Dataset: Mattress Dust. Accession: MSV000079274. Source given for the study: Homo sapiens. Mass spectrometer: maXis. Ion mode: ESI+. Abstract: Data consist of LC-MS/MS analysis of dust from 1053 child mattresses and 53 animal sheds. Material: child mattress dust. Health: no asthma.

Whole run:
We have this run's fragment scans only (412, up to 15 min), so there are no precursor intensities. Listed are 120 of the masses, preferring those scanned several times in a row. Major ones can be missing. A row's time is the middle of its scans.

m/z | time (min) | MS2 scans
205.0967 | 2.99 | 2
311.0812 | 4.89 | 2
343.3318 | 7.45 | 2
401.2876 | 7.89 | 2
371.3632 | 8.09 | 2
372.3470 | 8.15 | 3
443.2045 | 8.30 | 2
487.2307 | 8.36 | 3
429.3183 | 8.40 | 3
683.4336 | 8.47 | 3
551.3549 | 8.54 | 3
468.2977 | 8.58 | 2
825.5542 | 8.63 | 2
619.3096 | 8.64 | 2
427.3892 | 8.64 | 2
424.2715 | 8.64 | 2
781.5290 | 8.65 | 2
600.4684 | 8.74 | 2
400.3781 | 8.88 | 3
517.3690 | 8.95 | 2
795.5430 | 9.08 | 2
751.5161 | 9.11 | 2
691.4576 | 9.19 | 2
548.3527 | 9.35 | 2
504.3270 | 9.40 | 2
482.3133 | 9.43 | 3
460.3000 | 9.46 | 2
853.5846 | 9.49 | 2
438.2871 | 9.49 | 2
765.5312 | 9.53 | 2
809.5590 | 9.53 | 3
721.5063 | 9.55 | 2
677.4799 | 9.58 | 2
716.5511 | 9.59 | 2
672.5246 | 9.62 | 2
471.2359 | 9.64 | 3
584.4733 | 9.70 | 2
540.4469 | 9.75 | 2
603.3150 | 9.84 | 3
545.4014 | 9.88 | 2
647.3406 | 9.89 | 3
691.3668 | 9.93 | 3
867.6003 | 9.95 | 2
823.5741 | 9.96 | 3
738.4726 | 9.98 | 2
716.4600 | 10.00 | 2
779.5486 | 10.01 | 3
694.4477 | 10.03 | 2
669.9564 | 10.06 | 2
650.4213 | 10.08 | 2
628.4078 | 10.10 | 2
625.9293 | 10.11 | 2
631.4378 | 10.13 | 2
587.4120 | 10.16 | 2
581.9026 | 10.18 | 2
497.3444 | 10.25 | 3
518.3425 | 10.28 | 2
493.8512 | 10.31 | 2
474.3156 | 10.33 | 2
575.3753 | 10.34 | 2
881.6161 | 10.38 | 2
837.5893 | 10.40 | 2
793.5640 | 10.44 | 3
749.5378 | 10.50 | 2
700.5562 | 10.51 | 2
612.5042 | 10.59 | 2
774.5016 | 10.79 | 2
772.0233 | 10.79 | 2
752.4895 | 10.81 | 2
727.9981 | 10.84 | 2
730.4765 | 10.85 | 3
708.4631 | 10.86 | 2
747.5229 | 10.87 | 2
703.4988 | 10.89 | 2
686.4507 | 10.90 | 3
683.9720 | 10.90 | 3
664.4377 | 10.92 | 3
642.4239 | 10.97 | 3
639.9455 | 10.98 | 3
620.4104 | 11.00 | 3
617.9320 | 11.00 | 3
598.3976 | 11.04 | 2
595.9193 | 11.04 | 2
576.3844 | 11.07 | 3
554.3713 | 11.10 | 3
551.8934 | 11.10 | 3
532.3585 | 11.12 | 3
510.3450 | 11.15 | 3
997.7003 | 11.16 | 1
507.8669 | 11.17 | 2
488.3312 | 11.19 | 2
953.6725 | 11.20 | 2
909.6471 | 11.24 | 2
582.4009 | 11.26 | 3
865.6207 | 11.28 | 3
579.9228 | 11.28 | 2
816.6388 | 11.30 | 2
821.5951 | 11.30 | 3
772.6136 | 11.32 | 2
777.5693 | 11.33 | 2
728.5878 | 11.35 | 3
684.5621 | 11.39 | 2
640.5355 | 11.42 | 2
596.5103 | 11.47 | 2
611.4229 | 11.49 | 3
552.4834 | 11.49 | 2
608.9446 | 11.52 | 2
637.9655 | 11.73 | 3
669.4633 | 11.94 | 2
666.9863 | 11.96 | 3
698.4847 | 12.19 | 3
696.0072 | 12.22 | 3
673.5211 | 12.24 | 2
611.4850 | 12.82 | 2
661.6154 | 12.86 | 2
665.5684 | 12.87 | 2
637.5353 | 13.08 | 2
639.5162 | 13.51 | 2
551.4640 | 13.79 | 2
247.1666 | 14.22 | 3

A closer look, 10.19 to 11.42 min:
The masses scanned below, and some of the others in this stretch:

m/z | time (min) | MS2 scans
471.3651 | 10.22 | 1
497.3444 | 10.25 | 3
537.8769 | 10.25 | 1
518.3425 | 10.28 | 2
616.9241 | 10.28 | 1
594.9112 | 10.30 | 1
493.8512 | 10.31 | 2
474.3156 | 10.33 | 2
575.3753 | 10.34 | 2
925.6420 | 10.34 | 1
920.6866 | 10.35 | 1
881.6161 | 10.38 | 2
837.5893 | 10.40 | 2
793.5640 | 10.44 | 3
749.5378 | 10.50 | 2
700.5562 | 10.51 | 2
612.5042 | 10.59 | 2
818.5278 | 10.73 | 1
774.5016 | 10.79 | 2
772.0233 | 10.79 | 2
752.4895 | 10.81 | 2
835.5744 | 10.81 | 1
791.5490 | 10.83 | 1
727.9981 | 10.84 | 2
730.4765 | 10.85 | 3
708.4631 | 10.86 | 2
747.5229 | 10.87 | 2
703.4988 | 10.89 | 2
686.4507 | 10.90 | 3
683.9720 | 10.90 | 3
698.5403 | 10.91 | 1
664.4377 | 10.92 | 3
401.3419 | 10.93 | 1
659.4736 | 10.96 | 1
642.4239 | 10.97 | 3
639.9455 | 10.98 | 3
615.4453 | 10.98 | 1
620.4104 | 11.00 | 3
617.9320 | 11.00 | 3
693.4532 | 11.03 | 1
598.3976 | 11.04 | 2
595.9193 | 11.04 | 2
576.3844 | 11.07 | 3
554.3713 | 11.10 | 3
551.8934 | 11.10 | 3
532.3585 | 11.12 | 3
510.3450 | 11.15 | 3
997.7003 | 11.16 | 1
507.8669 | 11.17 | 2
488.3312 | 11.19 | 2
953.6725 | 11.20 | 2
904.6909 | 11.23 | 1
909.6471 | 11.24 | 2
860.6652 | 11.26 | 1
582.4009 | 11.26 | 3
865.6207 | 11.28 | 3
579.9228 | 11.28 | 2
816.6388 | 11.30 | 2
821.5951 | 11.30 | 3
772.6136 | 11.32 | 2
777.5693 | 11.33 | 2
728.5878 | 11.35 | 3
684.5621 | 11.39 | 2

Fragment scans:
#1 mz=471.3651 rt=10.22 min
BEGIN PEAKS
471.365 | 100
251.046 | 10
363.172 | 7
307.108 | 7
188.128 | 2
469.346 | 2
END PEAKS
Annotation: Composition C25H52NaO6+; not identified further. Another ion of the same compound would help confirm this.

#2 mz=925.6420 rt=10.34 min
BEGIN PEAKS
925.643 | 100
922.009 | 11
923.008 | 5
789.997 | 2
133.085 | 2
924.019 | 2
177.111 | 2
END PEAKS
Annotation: Best ion formula, uncertain: C46H94NaO16+. Another ion of the same compound would help confirm this.

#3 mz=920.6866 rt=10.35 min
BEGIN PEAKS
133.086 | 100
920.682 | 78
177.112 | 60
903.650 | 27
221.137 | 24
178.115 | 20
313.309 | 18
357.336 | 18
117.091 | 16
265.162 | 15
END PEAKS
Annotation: C46H98NO16+; most likely C46H94O16 as [M+NH4]+. No structure assigned.
Structure candidates for C46H94O16 [M+NH4]+, most likely first:
CCCCCCCCCCCCCCCCOCCOCCOCCOCCOCCOCCOCCOCCOCCOCCOCCOCCOCCOCCOCCO 0.22
something else 0.78
Annotated peaks:
117.091 = C6H13O2+
221.137 = C10H21O5+
265.162 = C12H25O6+
313.309 = C20H41O2+
357.336 = C22H45O3+
920.682 = C46H98NO16+ (precursor)

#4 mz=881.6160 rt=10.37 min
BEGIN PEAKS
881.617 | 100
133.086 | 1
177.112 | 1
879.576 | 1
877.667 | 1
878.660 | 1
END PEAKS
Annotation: C44H90NaO15+; most likely C44H90O15 as [M+Na]+. No structure assigned. Another ion of the same compound would help confirm this.

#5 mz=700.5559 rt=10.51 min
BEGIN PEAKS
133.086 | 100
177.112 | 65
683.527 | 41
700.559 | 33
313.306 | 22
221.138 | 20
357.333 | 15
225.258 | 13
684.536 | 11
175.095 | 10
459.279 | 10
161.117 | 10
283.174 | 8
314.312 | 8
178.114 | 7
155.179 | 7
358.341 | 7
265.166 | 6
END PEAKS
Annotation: C36H78NO11+; most likely C36H74O11 as [M+NH4]+. No structure assigned. A better scan would help confirm this.
Structure candidates for C36H74O11 [M+NH4]+, most likely first:
CCCCCCCCCCCCCCCCOCCOCCOCCOCCOCCOCCOCCOCCOCCOCCO 0.32
something else 0.68
Annotated peaks:
155.179 = C11H23+
161.117 = C8H17O3+
175.095 = C8H15O4+
221.138 = C10H21O5+
225.258 = C16H33+
265.166 = C12H25O6+
283.174 = C12H27O7+
313.306 = C20H41O2+
357.333 = C22H45O3+
459.279 = C20H43O11+
683.527 = C36H75O11+
700.559 = C36H78NO11+ (precursor)

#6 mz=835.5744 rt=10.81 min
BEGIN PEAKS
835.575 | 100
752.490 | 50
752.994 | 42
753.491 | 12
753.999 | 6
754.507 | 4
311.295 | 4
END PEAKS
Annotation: C42H84NaO14+; most likely C42H84O14 as [M+Na]+. No structure assigned.

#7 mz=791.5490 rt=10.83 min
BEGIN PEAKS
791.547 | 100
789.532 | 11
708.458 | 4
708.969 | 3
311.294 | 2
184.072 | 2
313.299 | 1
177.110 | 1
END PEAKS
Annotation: Best ion formula, uncertain: C40H80NaO13+. Another ion of the same compound would help confirm this.

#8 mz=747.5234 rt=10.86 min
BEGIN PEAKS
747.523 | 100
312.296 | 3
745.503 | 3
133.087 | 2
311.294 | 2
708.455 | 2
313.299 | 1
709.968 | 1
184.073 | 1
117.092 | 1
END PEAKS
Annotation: Best ion formula, uncertain: C38H76NaO12+. A better scan would help confirm this.

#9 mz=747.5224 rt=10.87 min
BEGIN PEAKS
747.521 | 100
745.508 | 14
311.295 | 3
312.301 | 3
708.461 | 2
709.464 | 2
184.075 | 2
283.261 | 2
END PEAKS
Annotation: Best ion formula, uncertain: C38H76NaO12+.

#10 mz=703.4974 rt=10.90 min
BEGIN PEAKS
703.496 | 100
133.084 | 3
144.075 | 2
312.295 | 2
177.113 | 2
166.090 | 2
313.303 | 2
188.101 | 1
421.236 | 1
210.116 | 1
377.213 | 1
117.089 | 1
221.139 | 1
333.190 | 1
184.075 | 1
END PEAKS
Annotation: Best ion formula, uncertain: C36H72NaO11+. Another ion of the same compound would help confirm this.

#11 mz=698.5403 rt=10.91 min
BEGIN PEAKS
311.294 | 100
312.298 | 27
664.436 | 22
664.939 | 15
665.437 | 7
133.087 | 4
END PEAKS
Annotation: [M+NH4]+ of C36H72O11; a weak lead is CCCCCCCCCCCCCCCCCC(=O)OCCOCCOCCOCCOCCOCCOCCOCCOCCO or something close to it. A better scan would help confirm this.
Annotated peaks:
311.294 = C20H39O2+

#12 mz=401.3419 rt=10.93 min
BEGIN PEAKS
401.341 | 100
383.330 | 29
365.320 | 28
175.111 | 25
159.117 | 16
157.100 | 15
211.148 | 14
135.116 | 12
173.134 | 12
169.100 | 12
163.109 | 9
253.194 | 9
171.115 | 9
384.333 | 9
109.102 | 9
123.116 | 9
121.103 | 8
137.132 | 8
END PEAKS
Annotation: Likely 7-Oxocholesterol, CC(C)CCCC(C)C1CCC2C3C(=O)C=C4CC(O)CCC4(C)C3CCC12C or a close isomer (C27H44O2, [M+H]+). Class: Steroids and steroid derivatives. A better scan would help confirm this.
Structure candidates for C27H44O2 [M+H]+, most likely first:
7-Oxocholesterol, CC(C)CCCC(C)C1CCC2C3C(=O)C=C4CC(O)CCC4(C)C3CCC12C 0.40
CC(C)CCCC(C)C1CCC2C3C(=O)C=C4CCCC(O)C4(C)C3CCC12C 0.05
CC1=C(C=CC2=CCCC3(C)C2CCC3C(C)CCCC(C)C)CC(O)CC1O 0.05
C=C1CCC(O)CC1=CC=C1CC(O)CC2(C)C1CCC2C(C)CCCC(C)C 0.05
something else 0.45
Annotated peaks:
109.102 = C8H13+
123.116 = C9H15+
135.116 = C10H15+
137.132 = C10H17+
157.100 = C12H13+
159.117 = C12H15+
169.100 = C13H13+
171.115 = C13H15+
173.134 = C13H17+
175.111 = C12H15O+
211.148 = C16H19+
365.320 = C27H41+
383.330 = C27H43O+
401.341 = C27H45O2+ (precursor)

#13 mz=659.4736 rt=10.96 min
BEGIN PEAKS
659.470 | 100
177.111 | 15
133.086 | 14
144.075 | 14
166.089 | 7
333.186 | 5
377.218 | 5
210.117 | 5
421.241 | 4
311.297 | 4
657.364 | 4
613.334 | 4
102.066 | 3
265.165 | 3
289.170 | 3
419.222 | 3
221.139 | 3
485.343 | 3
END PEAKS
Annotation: [M+Na]+ of C34H68O10; a weak lead is CCCCCCCCCCCCCCCCCC(=O)OCCOCCOCCOCCOCCOCCOCCOCCO or something close to it. A better scan would help confirm this.
Annotated peaks:
265.165 = C12H25O6+
311.297 = C20H39O2+
419.222 = C18H36NaO9+
485.343 = C25H50NaO7+
659.470 = C34H68NaO10+ (precursor)

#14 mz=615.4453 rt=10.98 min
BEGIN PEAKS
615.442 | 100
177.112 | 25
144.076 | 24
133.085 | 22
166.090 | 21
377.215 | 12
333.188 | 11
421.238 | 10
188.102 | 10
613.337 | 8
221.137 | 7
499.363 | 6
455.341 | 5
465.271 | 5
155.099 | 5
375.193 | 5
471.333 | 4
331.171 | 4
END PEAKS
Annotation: Best ion formula, uncertain: C32H64NaO9+. Another ion of the same compound would help confirm this.
Annotated peaks:
471.333 = C24H48NaO7+
499.363 = C26H52NaO7+
615.442 = C32H64NaO9+ (precursor)

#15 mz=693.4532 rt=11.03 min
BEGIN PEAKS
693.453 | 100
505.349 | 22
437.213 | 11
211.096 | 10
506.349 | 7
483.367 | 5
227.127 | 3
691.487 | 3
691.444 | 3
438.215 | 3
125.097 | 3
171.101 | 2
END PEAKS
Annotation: Best ion formula, uncertain: C37H66NaO10+.
Annotated peaks:
125.097 = C8H13O+
437.213 = C21H34NaO8+
693.453 = C37H66NaO10+ (precursor)

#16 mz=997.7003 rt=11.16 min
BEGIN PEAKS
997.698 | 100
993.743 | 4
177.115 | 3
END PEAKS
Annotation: Best ion formula, uncertain: C50H102NaO17+. Another ion of the same compound would help confirm this.

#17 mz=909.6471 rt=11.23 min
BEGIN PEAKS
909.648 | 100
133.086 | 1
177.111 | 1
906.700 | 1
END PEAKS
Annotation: C46H94NaO15+; most likely C46H94O15 as [M+Na]+. No structure assigned. Another ion of the same compound would help confirm this.

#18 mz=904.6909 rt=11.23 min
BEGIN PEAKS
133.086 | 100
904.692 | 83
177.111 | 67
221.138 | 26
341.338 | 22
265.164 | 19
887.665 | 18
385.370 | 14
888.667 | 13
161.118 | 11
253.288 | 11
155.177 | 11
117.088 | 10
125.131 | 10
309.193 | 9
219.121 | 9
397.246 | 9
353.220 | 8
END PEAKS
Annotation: Appears at about the same time as scan 17, and the two masses fit one molecule, C46H94O15, as [M+Na]+ there and [M+NH4]+ here. [M+NH4]+ of C46H94O15; a weak lead is CCCCCCCCCCCCCCCCCCOCCOCCOCCOCCOCCOCCOCCOCCOCCOCCOCCOCCOCCOCCO or something close to it.
Structure candidates for C46H94O15 [M+NH4]+, most likely first:
CCCCCCCCCCCCCCCCCCOCCOCCOCCOCCOCCOCCOCCOCCOCCOCCOCCOCCOCCOCCO 0.35
something else 0.65
Annotated peaks:
125.131 = C9H17+
161.118 = C8H17O3+
219.121 = C10H19O5+
221.138 = C10H21O5+
253.288 = C18H37+
265.164 = C12H25O6+
309.193 = C14H29O7+
341.338 = C22H45O2+
385.370 = C24H49O3+
887.665 = C46H95O15+
888.667 = C45H94NO15+
904.692 = C46H98NO15+ (precursor)

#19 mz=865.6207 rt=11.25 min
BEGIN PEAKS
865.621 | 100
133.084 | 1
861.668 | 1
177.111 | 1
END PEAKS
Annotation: Best ion formula, uncertain: C44H90NaO14+. Another ion of the same compound would help confirm this.

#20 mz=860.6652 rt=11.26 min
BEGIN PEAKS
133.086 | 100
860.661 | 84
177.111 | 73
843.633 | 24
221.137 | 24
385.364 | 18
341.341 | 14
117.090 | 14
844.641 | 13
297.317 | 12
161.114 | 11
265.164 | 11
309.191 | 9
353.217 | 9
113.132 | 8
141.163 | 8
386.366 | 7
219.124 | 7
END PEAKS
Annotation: C44H94NO14+; most likely C44H90O14 as [M+NH4]+. No structure assigned.
Structure candidates for C44H90O14 [M+NH4]+, most likely first:
CCCCCCCCCCCCCCCCCCOCCOCCOCCOCCOCCOCCOCCOCCOCCOCCOCCOCCOCCO 0.33
something else 0.67
Annotated peaks:
113.132 = C8H17+
117.090 = C6H13O2+
141.163 = C10H21+
219.124 = C10H19O5+
221.137 = C10H21O5+
265.164 = C12H25O6+
297.317 = C20H41O+
309.191 = C14H29O7+
341.341 = C22H45O2+
353.217 = C16H33O8+
385.364 = C24H49O3+
843.633 = C44H91O14+
844.641 = C43H90NO14+
860.661 = C44H94NO14+ (precursor)

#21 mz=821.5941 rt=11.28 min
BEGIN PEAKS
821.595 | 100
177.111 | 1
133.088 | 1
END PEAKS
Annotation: Best ion formula, uncertain: C42H86NaO13+.
Structure candidates for C42H86O13 [M+Na]+, most likely first:
CCCCCCCCCCCCCCCCCCOCCOCCOCCOCCOCCOCCOCCOCCOCCOCCOCCOCCO 0.23
CCCCCCCCCCCCOCC(C)OCC(C)OCC(C)OCC(C)OCC(C)OCC(C)OCCOCCOCCOCCOCCOCCO 0.14
something else 0.63

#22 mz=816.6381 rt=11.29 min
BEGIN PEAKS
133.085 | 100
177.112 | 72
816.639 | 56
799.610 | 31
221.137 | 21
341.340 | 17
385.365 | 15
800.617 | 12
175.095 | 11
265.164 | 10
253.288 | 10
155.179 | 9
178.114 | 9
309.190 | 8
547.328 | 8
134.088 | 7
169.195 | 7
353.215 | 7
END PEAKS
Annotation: [M+NH4]+ of C42H86O13; a weak lead is CCCCCCCCCCCCCCCCCCOCCOCCOCCOCCOCCOCCOCCOCCOCCOCCOCCOCCO or something close to it.
Structure candidates for C42H86O13 [M+NH4]+, most likely first:
CCCCCCCCCCCCCCCCCCOCCOCCOCCOCCOCCOCCOCCOCCOCCOCCOCCOCCO 0.40
CC(CCC(COCCOCCOCCOCCOCCOCCOCCOCCOCCOCCOCCOCCO)C(C)CC(C)(C)C)CC(C)(C)C 0.03
something else 0.57
Annotated peaks:
155.179 = C11H23+
169.195 = C12H25+
175.095 = C8H15O4+
221.137 = C10H21O5+
253.288 = C18H37+
265.164 = C12H25O6+
309.190 = C14H29O7+
341.340 = C22H45O2+
353.215 = C16H33O8+
385.365 = C24H49O3+
547.328 = C24H51O13+
799.610 = C42H87O13+
800.617 = C41H86NO13+
816.639 = C42H90NO13+ (precursor)

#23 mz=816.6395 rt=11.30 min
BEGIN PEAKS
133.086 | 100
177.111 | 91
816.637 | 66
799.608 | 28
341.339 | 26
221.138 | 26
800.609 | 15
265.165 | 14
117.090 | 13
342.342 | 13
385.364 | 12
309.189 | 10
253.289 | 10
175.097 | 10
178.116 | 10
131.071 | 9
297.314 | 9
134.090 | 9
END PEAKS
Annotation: [M+NH4]+ of C42H86O13; a weak lead is CCCCCCCCCCCCCCCCCCOCCOCCOCCOCCOCCOCCOCCOCCOCCOCCOCCOCCO or something close to it.
Structure candidates for C42H86O13 [M+NH4]+, most likely first:
CCCCCCCCCCCCCCCCCCOCCOCCOCCOCCOCCOCCOCCOCCOCCOCCOCCOCCO 0.40
CC(CCC(COCCOCCOCCOCCOCCOCCOCCOCCOCCOCCOCCOCCO)C(C)CC(C)(C)C)CC(C)(C)C 0.03
something else 0.57
Annotated peaks:
117.090 = C6H13O2+
131.071 = C6H11O3+
175.097 = C8H15O4+
221.138 = C10H21O5+
253.289 = C18H37+
265.165 = C12H25O6+
297.314 = C20H41O+
309.189 = C14H29O7+
341.339 = C22H45O2+
385.364 = C24H49O3+
799.608 = C42H87O13+
800.609 = C41H86NO13+
816.637 = C42H90NO13+ (precursor)

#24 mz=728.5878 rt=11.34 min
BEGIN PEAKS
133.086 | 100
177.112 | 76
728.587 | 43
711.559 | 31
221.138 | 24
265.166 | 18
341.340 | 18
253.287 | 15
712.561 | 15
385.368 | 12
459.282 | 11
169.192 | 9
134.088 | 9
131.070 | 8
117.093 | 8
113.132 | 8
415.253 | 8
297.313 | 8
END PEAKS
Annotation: [M+NH4]+ of C38H78O11; a weak lead is CCCCCCCCCCCCCCCCCCOCCOCCOCCOCCOCCOCCOCCOCCOCCOCCO or something close to it. A better scan would help confirm this.
Structure candidates for C38H78O11 [M+NH4]+, most likely first:
CCCCCCCCCCCCCCCCCCOCCOCCOCCOCCOCCOCCOCCOCCOCCOCCO 0.31
something else 0.69
Annotated peaks:
113.132 = C8H17+
131.070 = C6H11O3+
253.287 = C18H37+
265.166 = C12H25O6+
297.313 = C20H41O+
341.340 = C22H45O2+
385.368 = C24H49O3+
415.253 = C18H39O10+
459.282 = C20H43O11+
711.559 = C38H79O11+
728.587 = C38H82NO11+ (precursor)

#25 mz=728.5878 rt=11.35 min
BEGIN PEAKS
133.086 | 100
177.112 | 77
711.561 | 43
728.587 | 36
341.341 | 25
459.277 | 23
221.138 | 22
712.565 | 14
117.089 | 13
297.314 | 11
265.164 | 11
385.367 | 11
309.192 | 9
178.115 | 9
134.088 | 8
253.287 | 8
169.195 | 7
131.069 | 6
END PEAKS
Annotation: [M+NH4]+ of C38H78O11; a weak lead is CCCCCCCCCCCCCCCCCCOCCOCCOCCOCCOCCOCCOCCOCCOCCOCCO or something close to it. Class: Organooxygen compounds.
Structure candidates for C38H78O11 [M+NH4]+, most likely first:
CCCCCCCCCCCCCCCCCCOCCOCCOCCOCCOCCOCCOCCOCCOCCOCCO 0.38
something else 0.62
Annotated peaks:
117.089 = C6H13O2+
131.069 = C6H11O3+
169.195 = C12H25+
253.287 = C18H37+
265.164 = C12H25O6+
297.314 = C20H41O+
309.192 = C14H29O7+
341.341 = C22H45O2+
385.367 = C24H49O3+
459.277 = C20H43O11+
711.561 = C38H79O11+
728.587 = C38H82NO11+ (precursor)

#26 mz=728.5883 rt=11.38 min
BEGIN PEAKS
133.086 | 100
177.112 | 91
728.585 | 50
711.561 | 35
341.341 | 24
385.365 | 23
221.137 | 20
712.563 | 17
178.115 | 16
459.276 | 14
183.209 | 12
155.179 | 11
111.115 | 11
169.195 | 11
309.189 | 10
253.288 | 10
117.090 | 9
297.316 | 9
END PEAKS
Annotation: [M+NH4]+ of C38H78O11; a weak lead is CCCCCCCCCCCCCCCCCCOCCOCCOCCOCCOCCOCCOCCOCCOCCOCCO or something close to it. A better scan would help confirm this.
Structure candidates for C38H78O11 [M+NH4]+, most likely first:
CCCCCCCCCCCCCCCCCCOCCOCCOCCOCCOCCOCCOCCOCCOCCOCCO 0.31
something else 0.69
Annotated peaks:
111.115 = C8H15+
117.090 = C6H13O2+
155.179 = C11H23+
169.195 = C12H25+
183.209 = C13H27+
253.288 = C18H37+
297.316 = C20H41O+
309.189 = C14H29O7+
341.341 = C22H45O2+
385.365 = C24H49O3+
459.276 = C20H43O11+
711.561 = C38H79O11+
728.585 = C38H82NO11+ (precursor)

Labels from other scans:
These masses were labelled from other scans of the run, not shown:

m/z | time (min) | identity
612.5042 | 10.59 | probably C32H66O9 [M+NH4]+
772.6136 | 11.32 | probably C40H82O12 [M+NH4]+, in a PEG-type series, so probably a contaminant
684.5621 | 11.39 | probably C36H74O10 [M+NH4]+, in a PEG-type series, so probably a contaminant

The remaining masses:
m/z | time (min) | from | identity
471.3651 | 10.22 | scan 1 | probably C25H52NaO6+
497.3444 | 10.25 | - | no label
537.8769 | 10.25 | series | probably an ethoxylated polymer, in a series with steps of C2H4O
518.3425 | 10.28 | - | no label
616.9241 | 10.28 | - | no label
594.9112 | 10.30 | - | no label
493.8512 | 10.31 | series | probably an ethoxylated polymer, in a series with steps of C2H4O
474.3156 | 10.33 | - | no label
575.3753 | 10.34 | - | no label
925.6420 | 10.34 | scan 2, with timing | probably [M+Na]+ of the molecule that gives 920.6866 (C46H94O16)
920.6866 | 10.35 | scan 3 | probably C46H94O16 [M+NH4]+
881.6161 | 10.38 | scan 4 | probably C44H90O15 [M+Na]+
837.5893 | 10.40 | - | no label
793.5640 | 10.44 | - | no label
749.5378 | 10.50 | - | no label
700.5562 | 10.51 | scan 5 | probably C36H74O11 [M+NH4]+
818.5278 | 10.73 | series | probably an ethoxylated polymer, in a series with steps of C2H4O
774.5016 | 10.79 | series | probably an ethoxylated polymer, in a series with steps of C2H4O
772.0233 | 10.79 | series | probably an ethoxylated polymer, in a series with steps of C2H4O
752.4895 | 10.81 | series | probably an ethoxylated polymer, in a series with steps of C2H4O
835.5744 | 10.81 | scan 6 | probably C42H84O14 [M+Na]+
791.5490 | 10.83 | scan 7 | tentatively C40H80NaO13+
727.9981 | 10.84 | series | probably an ethoxylated polymer, in a series with steps of C2H4O
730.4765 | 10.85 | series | probably an ethoxylated polymer, in a series with steps of C2H4O
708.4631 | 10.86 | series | probably an ethoxylated polymer, in a series with steps of C2H4O
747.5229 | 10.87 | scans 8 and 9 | tentatively C38H76NaO12+
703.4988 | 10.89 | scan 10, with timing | probably [M+Na]+ of the molecule that gives 698.5403 (C36H72O11), usually a lab contaminant
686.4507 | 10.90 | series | probably an ethoxylated polymer, in a series with steps of C2H4O
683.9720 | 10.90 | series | probably an ethoxylated polymer, in a series with steps of C2H4O
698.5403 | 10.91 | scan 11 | tentatively CCCCCCCCCCCCCCCCCC(=O)OCCOCCOCCOCCOCCOCCOCCOCCOCCO or an isomer, C36H72O11 [M+NH4]+, usually a lab contaminant
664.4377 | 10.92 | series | probably an ethoxylated polymer, in a series with steps of C2H4O
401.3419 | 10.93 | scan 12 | likely 7-Oxocholesterol or an isomer, C27H44O2 [M+H]+
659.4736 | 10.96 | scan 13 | tentatively CCCCCCCCCCCCCCCCCC(=O)OCCOCCOCCOCCOCCOCCOCCOCCO or an isomer, C34H68O10 [M+Na]+, usually a lab contaminant
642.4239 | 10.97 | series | probably an ethoxylated polymer, in a series with steps of C2H4O
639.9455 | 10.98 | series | probably an ethoxylated polymer, in a series with steps of C2H4O
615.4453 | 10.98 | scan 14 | tentatively C32H64NaO9+
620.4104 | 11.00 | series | probably an ethoxylated polymer, in a series with steps of C2H4O
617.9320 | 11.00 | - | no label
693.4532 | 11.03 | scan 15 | tentatively C37H66NaO10+
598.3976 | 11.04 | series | probably an ethoxylated polymer, in a series with steps of C2H4O
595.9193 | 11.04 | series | probably an ethoxylated polymer, in a series with steps of C2H4O
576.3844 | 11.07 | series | probably an ethoxylated polymer, in a series with steps of C2H4O
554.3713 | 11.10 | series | probably an ethoxylated polymer, in a series with steps of C2H4O
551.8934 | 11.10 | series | probably an ethoxylated polymer, in a series with steps of C2H4O
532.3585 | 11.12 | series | probably an ethoxylated polymer, in a series with steps of C2H4O
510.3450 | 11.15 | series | probably an ethoxylated polymer, in a series with steps of C2H4O
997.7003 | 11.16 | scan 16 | tentatively C50H102NaO17+
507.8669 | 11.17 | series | probably an ethoxylated polymer, in a series with steps of C2H4O
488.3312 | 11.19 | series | probably an ethoxylated polymer, in a series with steps of C2H4O
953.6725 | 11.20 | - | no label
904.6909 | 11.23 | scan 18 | tentatively CCCCCCCCCCCCCCCCCCOCCOCCOCCOCCOCCOCCOCCOCCOCCOCCOCCOCCOCCOCCO or an isomer, C46H94O15 [M+NH4]+, usually a lab contaminant
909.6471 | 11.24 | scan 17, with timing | probably [M+Na]+ of the molecule that gives 904.6909 (C46H94O15), usually a lab contaminant
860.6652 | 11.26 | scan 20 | probably C44H90O14 [M+NH4]+, in a PEG-type series, so probably a contaminant
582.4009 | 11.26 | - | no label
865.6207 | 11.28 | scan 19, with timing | probably [M+Na]+ of the molecule that gives 860.6652 (C44H90O14), in a PEG-type series, so probably a contaminant
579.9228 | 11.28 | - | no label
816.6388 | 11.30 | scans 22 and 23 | tentatively CCCCCCCCCCCCCCCCCCOCCOCCOCCOCCOCCOCCOCCOCCOCCOCCOCCOCCO or an isomer, C42H86O13 [M+NH4]+, usually a lab contaminant
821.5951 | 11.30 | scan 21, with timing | probably [M+Na]+ of the molecule that gives 816.6388 (C42H86O13), usually a lab contaminant
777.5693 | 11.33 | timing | probably [M+Na]+ of the molecule that gives 772.6136 (C40H82O12), in a PEG-type series, so probably a contaminant
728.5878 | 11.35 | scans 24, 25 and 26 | tentatively CCCCCCCCCCCCCCCCCCOCCOCCOCCOCCOCCOCCOCCOCCOCCOCCO or an isomer, C38H78O11 [M+NH4]+, usually a lab contaminant

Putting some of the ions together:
- At 10.35 min, 2 masses probably come from one molecule, C46H94O16: 920.6866 [M+NH4]+ and 925.6420 [M+Na]+.
- At 10.91 min, 2 masses probably come from one molecule, tentatively CCCCCCCCCCCCCCCCCC(=O)OCCOCCOCCOCCOCCOCCOCCOCCOCCO or an isomer (C36H72O11), usually a lab contaminant: 698.5403 [M+NH4]+ and 703.4988 [M+Na]+.
- At 11.23 min, 2 masses probably come from one molecule, tentatively CCCCCCCCCCCCCCCCCCOCCOCCOCCOCCOCCOCCOCCOCCOCCOCCOCCOCCOCCOCCO or an isomer (C46H94O15), usually a lab contaminant: 904.6909 [M+NH4]+ and 909.6471 [M+Na]+.
- At 11.26 min, 2 masses probably come from one molecule, C44H90O14, in a PEG-type series, so probably a contaminant: 860.6652 [M+NH4]+ and 865.6207 [M+Na]+.
- At 11.30 min, 2 masses probably come from one molecule, tentatively CCCCCCCCCCCCCCCCCCOCCOCCOCCOCCOCCOCCOCCOCCOCCOCCOCCOCCO or an isomer (C42H86O13), usually a lab contaminant: 816.6388 [M+NH4]+ and 821.5951 [M+Na]+.
- At 11.32 min, 2 masses probably come from one molecule, C40H82O12, in a PEG-type series, so probably a contaminant: 772.6136 [M+NH4]+ and 777.5693 [M+Na]+.